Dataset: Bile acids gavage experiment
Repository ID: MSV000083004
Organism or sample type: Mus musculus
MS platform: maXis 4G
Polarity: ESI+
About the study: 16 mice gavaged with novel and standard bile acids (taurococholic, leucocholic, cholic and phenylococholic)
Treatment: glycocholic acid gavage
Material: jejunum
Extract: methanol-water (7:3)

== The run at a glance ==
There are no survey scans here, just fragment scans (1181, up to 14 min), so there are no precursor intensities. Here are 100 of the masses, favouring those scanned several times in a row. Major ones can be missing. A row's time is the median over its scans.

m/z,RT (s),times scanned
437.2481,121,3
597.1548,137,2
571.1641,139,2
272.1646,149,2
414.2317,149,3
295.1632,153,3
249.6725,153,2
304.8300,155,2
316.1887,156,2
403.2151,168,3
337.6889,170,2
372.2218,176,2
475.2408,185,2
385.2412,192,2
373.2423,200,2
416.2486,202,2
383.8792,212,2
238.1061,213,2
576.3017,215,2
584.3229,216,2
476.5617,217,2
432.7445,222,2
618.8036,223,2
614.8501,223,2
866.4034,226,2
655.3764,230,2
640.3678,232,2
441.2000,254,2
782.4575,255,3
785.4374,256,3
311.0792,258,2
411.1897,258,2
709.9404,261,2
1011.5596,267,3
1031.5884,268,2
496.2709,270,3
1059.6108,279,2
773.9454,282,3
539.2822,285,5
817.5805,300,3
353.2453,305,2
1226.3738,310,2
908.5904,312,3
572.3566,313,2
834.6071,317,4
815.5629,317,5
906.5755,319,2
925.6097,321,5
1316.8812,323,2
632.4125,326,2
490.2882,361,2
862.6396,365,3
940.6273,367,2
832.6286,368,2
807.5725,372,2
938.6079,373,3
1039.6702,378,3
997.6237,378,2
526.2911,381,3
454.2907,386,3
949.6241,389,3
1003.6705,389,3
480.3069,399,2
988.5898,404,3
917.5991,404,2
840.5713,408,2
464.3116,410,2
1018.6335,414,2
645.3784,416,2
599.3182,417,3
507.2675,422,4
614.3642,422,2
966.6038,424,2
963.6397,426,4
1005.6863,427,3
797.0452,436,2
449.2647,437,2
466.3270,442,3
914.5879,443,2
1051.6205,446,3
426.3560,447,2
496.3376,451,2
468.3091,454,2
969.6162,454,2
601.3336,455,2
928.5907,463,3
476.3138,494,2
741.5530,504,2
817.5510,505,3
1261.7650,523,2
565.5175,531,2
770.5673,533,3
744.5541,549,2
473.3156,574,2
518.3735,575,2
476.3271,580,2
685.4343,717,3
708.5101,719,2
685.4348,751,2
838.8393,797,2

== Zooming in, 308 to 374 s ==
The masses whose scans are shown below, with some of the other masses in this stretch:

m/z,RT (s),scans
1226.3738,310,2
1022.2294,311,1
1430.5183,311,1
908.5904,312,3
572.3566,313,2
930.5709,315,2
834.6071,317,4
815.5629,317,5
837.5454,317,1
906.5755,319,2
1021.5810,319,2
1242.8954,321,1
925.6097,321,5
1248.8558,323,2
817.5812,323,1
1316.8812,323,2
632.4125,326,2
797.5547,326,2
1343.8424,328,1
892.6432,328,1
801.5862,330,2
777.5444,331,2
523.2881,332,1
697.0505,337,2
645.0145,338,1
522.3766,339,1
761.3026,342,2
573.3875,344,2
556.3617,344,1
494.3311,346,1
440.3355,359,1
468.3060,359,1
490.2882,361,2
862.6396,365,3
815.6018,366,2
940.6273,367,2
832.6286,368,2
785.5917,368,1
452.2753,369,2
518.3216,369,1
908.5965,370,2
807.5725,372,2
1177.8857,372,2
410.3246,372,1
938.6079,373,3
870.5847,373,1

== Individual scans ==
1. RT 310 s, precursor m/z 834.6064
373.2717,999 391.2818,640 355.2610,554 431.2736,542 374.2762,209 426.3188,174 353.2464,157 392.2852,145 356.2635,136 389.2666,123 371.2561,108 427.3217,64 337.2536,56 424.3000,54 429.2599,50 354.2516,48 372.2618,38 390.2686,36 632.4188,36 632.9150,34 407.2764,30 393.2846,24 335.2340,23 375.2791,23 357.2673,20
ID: C48H84NO10+; most likely C48H80O10 as [M+NH4]+. No structure assigned. Likely class: Steroids and steroid derivatives.
Peak formulas, by exact mass:
  337.2536 = C24H33O+
  353.2464 = C24H33O2+
  355.2610 = C24H35O2+
  371.2561 = C24H35O3+
  373.2717 = C24H37O3+
  389.2666 = C24H37O4+
  391.2818 = C24H39O4+
  424.3000 = C31H38N+
  426.3188 = C24H44NO5+
  429.2599 = C33H33+
  431.2736 = C33H35+

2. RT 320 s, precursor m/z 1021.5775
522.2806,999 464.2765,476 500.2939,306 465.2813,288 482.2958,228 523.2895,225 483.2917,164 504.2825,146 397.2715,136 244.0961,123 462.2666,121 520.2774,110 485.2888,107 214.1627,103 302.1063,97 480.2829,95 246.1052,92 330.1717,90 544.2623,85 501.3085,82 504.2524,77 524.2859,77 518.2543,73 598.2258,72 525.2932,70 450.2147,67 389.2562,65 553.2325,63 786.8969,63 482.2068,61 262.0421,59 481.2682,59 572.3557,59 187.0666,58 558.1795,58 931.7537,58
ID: The ion is C52H90N2NaO12S2+. This scan alone may not settle the call.
Peak formulas, by exact mass:
  214.1627 = C12H24NS+
  244.0961 = C14H14NO3+

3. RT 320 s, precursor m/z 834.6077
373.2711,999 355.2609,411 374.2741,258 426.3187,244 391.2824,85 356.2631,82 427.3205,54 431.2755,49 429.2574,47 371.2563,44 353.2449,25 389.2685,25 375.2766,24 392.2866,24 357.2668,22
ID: The ion is C48H84NO10+.

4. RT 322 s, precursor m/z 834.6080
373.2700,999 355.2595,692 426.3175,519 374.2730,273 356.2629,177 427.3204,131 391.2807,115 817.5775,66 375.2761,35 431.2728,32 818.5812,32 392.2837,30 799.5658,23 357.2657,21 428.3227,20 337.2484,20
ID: The ion is C48H84NO10+. This ion alone may not settle the call.

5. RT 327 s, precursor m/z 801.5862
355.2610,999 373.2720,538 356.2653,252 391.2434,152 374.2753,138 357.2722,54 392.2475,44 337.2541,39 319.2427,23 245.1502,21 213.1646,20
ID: Ion formula probably C48H81O9+. This scan alone may not settle the call.
Chance of each structure for C48H80O9 [M+H]+:
  CC(CCC(=O)O)C1CCC(C)C2C(O)CC3CC(OC(=O)CCC(C)C4CCC5C6C(O)CC7CC(O)CCC7(C)C6CC(O)C45C)CCC3(C)C2CC(O)C1 0.11
  something else 0.89
Peak formulas, by exact mass:
  355.2610 = C24H35O2+
  373.2720 = C24H37O3+
  391.2434 = C30H31+

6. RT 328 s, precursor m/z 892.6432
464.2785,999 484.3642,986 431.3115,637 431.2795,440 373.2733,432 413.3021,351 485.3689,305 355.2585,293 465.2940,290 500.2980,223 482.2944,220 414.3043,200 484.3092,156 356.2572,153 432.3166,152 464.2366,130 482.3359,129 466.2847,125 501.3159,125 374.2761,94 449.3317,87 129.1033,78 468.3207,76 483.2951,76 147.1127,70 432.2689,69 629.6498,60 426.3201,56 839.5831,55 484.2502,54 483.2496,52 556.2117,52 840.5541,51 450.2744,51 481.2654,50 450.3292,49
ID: Small ions: 147.1127 C6H15N2O2+, 129.1033 C6H13N2O+.

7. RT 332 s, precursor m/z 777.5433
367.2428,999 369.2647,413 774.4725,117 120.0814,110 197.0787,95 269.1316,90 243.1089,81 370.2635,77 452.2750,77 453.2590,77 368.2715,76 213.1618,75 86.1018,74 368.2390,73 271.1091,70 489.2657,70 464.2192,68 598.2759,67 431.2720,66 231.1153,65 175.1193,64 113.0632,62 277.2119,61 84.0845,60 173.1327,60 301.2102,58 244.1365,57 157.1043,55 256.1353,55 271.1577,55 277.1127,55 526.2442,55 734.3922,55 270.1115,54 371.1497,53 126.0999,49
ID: Ion formula probably C40H77N2O12+.
Peak formulas, by exact mass:
  120.0814 = C8H10N+
  173.1327 = C13H17+
  231.1153 = C18H15+
  243.1089 = C8H19O8+
  269.1316 = C21H17+
  270.1115 = C16H16NO3+
  271.1091 = C15H15N2O3+
  277.2119 = C13H29N2O4+
  301.2102 = C15H29N2O4+
  368.2390 = C27H30N+
  369.2647 = C21H37O5+
  371.1497 = C21H23O6+
  489.2657 = C19H41N2O12+

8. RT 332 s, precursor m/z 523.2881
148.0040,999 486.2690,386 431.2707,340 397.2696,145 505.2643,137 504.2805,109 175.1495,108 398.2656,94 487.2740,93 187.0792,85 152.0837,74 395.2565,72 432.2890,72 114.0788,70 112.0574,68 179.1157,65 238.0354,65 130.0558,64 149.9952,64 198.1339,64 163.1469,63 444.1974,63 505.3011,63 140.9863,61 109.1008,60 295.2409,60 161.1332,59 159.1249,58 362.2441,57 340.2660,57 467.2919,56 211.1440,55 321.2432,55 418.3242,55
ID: Ion formula probably C26H45NNaO6S+. What was isolated is the M+1 isotope of that ion.

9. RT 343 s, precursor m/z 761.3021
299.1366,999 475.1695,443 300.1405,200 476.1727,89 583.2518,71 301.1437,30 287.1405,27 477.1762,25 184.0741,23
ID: Tentatively Bilirubin glucuronide, C=CC1=C(C)C(=Cc2[nH]c(Cc3[nH]c(C=C4NC(=O)C(C)=C4C=C)c(C)c3CCC(=O)O)c(CCC(=O)OC3OC(C(=O)O)C(O)C(O)C3O)c2C)NC1=O or a related isomer (C39H44N4O12, [M+H]+). Likely class: Tetrapyrroles and derivatives.
Chance of each structure for C39H44N4O12 [M+H]+:
  Bilirubin glucuronide, C=CC1=C(C)C(=Cc2[nH]c(Cc3[nH]c(C=C4NC(=O)C(C)=C4C=C)c(C)c3CCC(=O)O)c(CCC(=O)OC3OC(C(=O)O)C(O)C(O)C3O)c2C)NC1=O 0.23
  mono(glucosyluronic acid)bilirubin, C=CC1=C(C)C(=Cc2[nH]c(Cc3[nH]c(C=C4NC(=O)C(C)=C4C=C)c(C)c3CCC(=O)OC3OC(C(=O)O)C(O)C(O)C3O)c(CCC(=O)O)c2C)NC1=O 0.21
  C=CC1=C(C)C(=Cc2[nH]c(Cc3[nH]c(C=C4NC(=O)C(C)=C4C=C)c(C)c3CCC(=O)O)c(CCC(=O)OC3C(O)C(O)OC(C(=O)O)C3O)c2C)NC1=O 0.03
  C=CC1=C(C)C(=Cc2[nH]c(Cc3[nH]c(C=C4NC(=O)C(C)=C4C=C)c(C)c3CCC(=O)O)c(CCC(=O)OC3C(O)OC(C(=O)O)C(O)C3O)c2C)NC1=O 0.03
  something else 0.50

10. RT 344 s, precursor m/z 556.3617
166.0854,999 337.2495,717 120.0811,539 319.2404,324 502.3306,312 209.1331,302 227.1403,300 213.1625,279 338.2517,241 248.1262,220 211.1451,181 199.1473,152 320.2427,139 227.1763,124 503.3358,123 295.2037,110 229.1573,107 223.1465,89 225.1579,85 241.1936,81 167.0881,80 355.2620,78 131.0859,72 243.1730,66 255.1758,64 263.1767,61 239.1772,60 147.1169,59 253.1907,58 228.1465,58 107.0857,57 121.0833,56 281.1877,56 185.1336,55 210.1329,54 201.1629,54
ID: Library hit: Phe-CA; C33H49NO6; [M+H]+; CC(CCC(=O)NC(Cc1ccccc1)C(=O)O)C1CCC2C3C(O)CC4CC(O)CCC4(C)C3CC(O)C12C.
Peak formulas, by exact mass:
  107.0857 = C8H11+
  120.0811 = C8H10N+ phenylalanine immonium
  147.1169 = C11H15+
  166.0854 = C9H12NO2+ from *NC(Cc1ccccc1)C(=O)O
  185.1336 = C14H17+
  199.1473 = C15H19+
  201.1629 = C15H21+
  209.1331 = C16H17+
  210.1329 = C8H20NO5+
  213.1625 = C16H21+
  229.1573 = C16H21O+
  241.1936 = C18H25+
  243.1730 = C17H23O+
  255.1758 = C18H23O+
  295.2037 = C21H27O+
  319.2404 = C24H31+
  355.2620 = C24H35O2+
  502.3306 = C33H44NO3+

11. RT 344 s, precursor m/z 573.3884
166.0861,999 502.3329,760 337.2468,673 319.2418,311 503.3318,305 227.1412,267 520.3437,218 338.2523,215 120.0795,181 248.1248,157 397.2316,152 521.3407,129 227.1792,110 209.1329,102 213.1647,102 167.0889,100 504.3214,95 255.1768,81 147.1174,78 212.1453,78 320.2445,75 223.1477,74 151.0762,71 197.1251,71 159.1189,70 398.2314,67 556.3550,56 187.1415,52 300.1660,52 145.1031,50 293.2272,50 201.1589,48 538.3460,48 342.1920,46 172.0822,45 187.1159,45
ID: Elutes with scan 10, and together they fit one molecule, C33H49NO6, as [M+H]+ there and [M+NH4]+ here. Level 3: C33H49NO6 | [M+NH4]+ | Phe-CA or isomer | CC(CCC(=O)NC(Cc1ccccc1)C(=O)O)C1CCC2C3C(O)CC4CC(O)CCC4(C)C3CC(O)C12C.
Peak formulas, by exact mass:
  147.1174 = C11H15+
  166.0861 = C9H12NO2+
  201.1589 = C10H21N2O2+
  209.1329 = C16H17+
  213.1647 = C16H21+
  223.1477 = C17H19+
  227.1792 = C17H23+
  293.2272 = C22H29+
  319.2418 = C24H31+
  337.2468 = C19H33N2O3+
  502.3329 = C33H44NO3+
  520.3437 = C33H46NO4+

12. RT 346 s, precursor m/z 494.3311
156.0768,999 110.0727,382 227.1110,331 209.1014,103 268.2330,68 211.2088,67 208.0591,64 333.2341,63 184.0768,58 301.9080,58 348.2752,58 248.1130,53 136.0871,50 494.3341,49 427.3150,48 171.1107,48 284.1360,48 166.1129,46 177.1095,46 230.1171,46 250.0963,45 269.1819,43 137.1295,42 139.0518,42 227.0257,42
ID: Tentatively CCCCCCCCCCCCCC(=O)NCC(=O)NC(C)C(=O)NC(Cc1cnc[nH]1)C(=O)O or a related isomer (C25H43N5O5, [M+H]+). Likely class: Polypeptides.
Peak formulas, by exact mass:
  136.0871 = C7H10N3+
  156.0768 = C6H10N3O2+
  184.0768 = C12H10NO+
  230.1171 = C14H16NO2+
  248.1130 = C11H14N5O2+
  250.0963 = C15H12N3O+
  269.1819 = C9H25N4O5+
  284.1360 = C11H18N5O4+
  333.2341 = C23H29N2+
  348.2752 = C19H34N5O+
  427.3150 = C23H43N2O5+
  494.3341 = C25H44N5O5+ (precursor)

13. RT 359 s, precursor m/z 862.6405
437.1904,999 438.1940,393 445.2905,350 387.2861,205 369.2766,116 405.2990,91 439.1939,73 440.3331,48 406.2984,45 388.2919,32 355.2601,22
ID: Ion formula probably C50H88NO10+. This ion alone may not settle the call.

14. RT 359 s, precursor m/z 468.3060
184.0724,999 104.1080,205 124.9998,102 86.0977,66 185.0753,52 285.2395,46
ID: [M+H]+ of LPC 14:0, C22H46NO7P (rule-based lipid annotation). Branching and the place of the chain on the backbone are not determined.
Peak formulas, by exact mass:
  104.1080 = C5H14NO+
  124.9998 = C2H6O4P+
  184.0724 = C5H15NO4P+

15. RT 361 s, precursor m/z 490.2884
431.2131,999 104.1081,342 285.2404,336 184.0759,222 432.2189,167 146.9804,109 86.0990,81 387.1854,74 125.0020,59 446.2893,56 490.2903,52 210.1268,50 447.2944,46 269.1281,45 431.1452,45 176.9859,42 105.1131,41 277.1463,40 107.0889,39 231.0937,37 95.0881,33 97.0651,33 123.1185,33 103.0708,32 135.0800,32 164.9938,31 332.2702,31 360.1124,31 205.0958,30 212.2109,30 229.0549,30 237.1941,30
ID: Appears at about the same time as scan 14, and the two masses fit one molecule, C22H46NO7P, as [M+H]+ there and [M+Na]+ here. The ion is then C22H46NNaO7P+.

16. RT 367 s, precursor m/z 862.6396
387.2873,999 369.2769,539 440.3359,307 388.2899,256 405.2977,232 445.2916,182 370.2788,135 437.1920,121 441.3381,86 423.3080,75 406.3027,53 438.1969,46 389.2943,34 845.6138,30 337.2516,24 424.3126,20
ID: Ion formula probably C50H88NO10+. This ion alone may not settle the call.
Peak formulas, by exact mass:
  369.2769 = C25H37O2+
  387.2873 = C25H39O3+
  405.2977 = C25H41O4+
  423.3080 = C25H43O5+
  440.3359 = C25H46NO5+
  445.2916 = C34H37+

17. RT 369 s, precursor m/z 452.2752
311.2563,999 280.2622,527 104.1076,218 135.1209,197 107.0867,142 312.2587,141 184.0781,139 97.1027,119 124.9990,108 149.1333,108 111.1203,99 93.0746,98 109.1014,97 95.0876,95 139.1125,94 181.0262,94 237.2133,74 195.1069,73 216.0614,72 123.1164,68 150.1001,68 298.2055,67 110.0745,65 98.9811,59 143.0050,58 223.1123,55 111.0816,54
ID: The ion is C21H43NO7P+.
Peak formulas, by exact mass:
  104.1076 = C5H14NO+
  109.1014 = C8H13+
  123.1164 = C9H15+
  124.9990 = C2H6O4P+
  139.1125 = C9H15O+
  149.1333 = C11H17+
  181.0262 = C5H10O5P+
  223.1123 = C16H15O+
  280.2622 = C18H34NO+
  311.2563 = C19H35O3+

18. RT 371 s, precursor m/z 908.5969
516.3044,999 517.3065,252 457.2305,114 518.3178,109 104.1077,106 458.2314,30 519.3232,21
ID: Ion formula probably C50H87NO11P+. This scan alone may not settle the call.
Peak formulas, by exact mass:
  104.1077 = C5H14NO+
  518.3178 = C30H47O5P+•

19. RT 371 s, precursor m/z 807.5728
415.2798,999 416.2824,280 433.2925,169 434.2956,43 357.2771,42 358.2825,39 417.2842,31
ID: The ion is C48H80NaO8+.
Peak formulas, by exact mass:
  415.2798 = C24H40NaO4+

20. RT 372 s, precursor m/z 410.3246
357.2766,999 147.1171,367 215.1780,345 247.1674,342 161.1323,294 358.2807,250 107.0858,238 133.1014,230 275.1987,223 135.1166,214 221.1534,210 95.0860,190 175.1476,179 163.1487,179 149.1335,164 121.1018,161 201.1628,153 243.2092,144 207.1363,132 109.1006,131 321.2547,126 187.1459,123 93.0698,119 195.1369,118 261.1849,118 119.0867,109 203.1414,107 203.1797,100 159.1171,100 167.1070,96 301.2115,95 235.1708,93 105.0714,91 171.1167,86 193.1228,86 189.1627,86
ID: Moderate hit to Deoxycholic acid, CC(CCC(=O)O)C1CCC2C3CCC4CC(O)CCC4(C)C3CC(O)C12C; C24H40O4 as [M+NH4]+. The formula is firmer than the structure.
Peak formulas, by exact mass:
  93.0698 = C7H9+
  95.0860 = C7H11+
  107.0858 = C8H11+
  109.1006 = C8H13+
  121.1018 = C9H13+
  133.1014 = C10H13+
  135.1166 = C10H15+
  147.1171 = C11H15+
  149.1335 = C11H17+
  159.1171 = C12H15+
  161.1323 = C12H17+
  163.1487 = C12H19+
  175.1476 = C13H19+
  189.1627 = C14H21+
  195.1369 = C12H19O2+
  201.1628 = C15H21+
  203.1797 = C15H23+
  215.1780 = C16H23+
  221.1534 = C14H21O2+
  357.2766 = C24H37O2+

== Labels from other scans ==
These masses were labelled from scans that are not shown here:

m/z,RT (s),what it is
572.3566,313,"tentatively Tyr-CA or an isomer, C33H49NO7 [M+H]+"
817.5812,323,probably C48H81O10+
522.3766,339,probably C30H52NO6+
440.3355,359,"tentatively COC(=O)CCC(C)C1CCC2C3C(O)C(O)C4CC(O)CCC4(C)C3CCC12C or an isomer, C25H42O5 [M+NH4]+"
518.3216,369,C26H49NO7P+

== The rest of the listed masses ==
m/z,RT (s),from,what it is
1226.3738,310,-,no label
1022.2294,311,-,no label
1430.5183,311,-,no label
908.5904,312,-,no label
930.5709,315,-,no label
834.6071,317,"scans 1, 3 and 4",probably C48H80O10 [M+NH4]+
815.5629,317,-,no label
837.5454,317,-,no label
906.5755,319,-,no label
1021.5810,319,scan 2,probably C52H90N2NaO12S2+
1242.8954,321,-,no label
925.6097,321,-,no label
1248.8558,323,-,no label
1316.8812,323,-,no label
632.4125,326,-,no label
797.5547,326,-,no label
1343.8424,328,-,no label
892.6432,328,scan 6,no label
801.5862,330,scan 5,tentatively C48H81O9+
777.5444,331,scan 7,tentatively C40H77N2O12+
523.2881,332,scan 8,perhaps an isotope peak of C26H45NNaO6S+
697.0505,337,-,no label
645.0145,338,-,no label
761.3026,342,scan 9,"tentatively Bilirubin glucuronide or an isomer, C39H44N4O12 [M+H]+"
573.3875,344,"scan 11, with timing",probably [M+NH4]+ of the molecule that gives 556.3617 (putatively Phe-CA)
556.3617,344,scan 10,"putatively Phe-CA, C33H49NO6 [M+H]+"
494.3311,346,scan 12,"tentatively CCCCCCCCCCCCCC(=O)NCC(=O)NC(C)C(=O)NC(Cc1cnc[nH]1)C(=O)O or an isomer, C25H43N5O5 [M+H]+"
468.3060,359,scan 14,"LPC 14:0, C22H46NO7P [M+H]+"
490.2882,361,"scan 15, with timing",probably [M+Na]+ of the molecule that gives 468.3060 (LPC 14:0)
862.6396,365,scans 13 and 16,tentatively C50H88NO10+
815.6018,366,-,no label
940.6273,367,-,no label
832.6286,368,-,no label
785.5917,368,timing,probably [2M+H]+ of the molecule that gives 410.3246 (tentatively Deoxycholic acid or an isomer)
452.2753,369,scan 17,C21H43NO7P+
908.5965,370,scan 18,tentatively C50H87NO11P+
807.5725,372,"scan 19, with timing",probably [2M+Na]+ of the molecule that gives 410.3246 (tentatively Deoxycholic acid or an isomer)
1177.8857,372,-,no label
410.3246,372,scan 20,"tentatively Deoxycholic acid or an isomer, C24H40O4 [M+NH4]+"
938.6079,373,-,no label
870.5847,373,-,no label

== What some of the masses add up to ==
- At 344 s, 2 masses probably come from one molecule, putatively Phe-CA (C33H49NO6): 556.3617 [M+H]+ and 573.3875 [M+NH4]+.
- At 359 s, 2 masses probably come from one molecule, LPC 14:0 (C22H46NO7P): 468.3060 [M+H]+ and 490.2882 [M+Na]+.
- At 372 s, 3 masses probably come from one molecule, tentatively Deoxycholic acid or an isomer (C24H40O4): 410.3246 [M+NH4]+, 785.5917 [2M+H]+ and 807.5725 [2M+Na]+.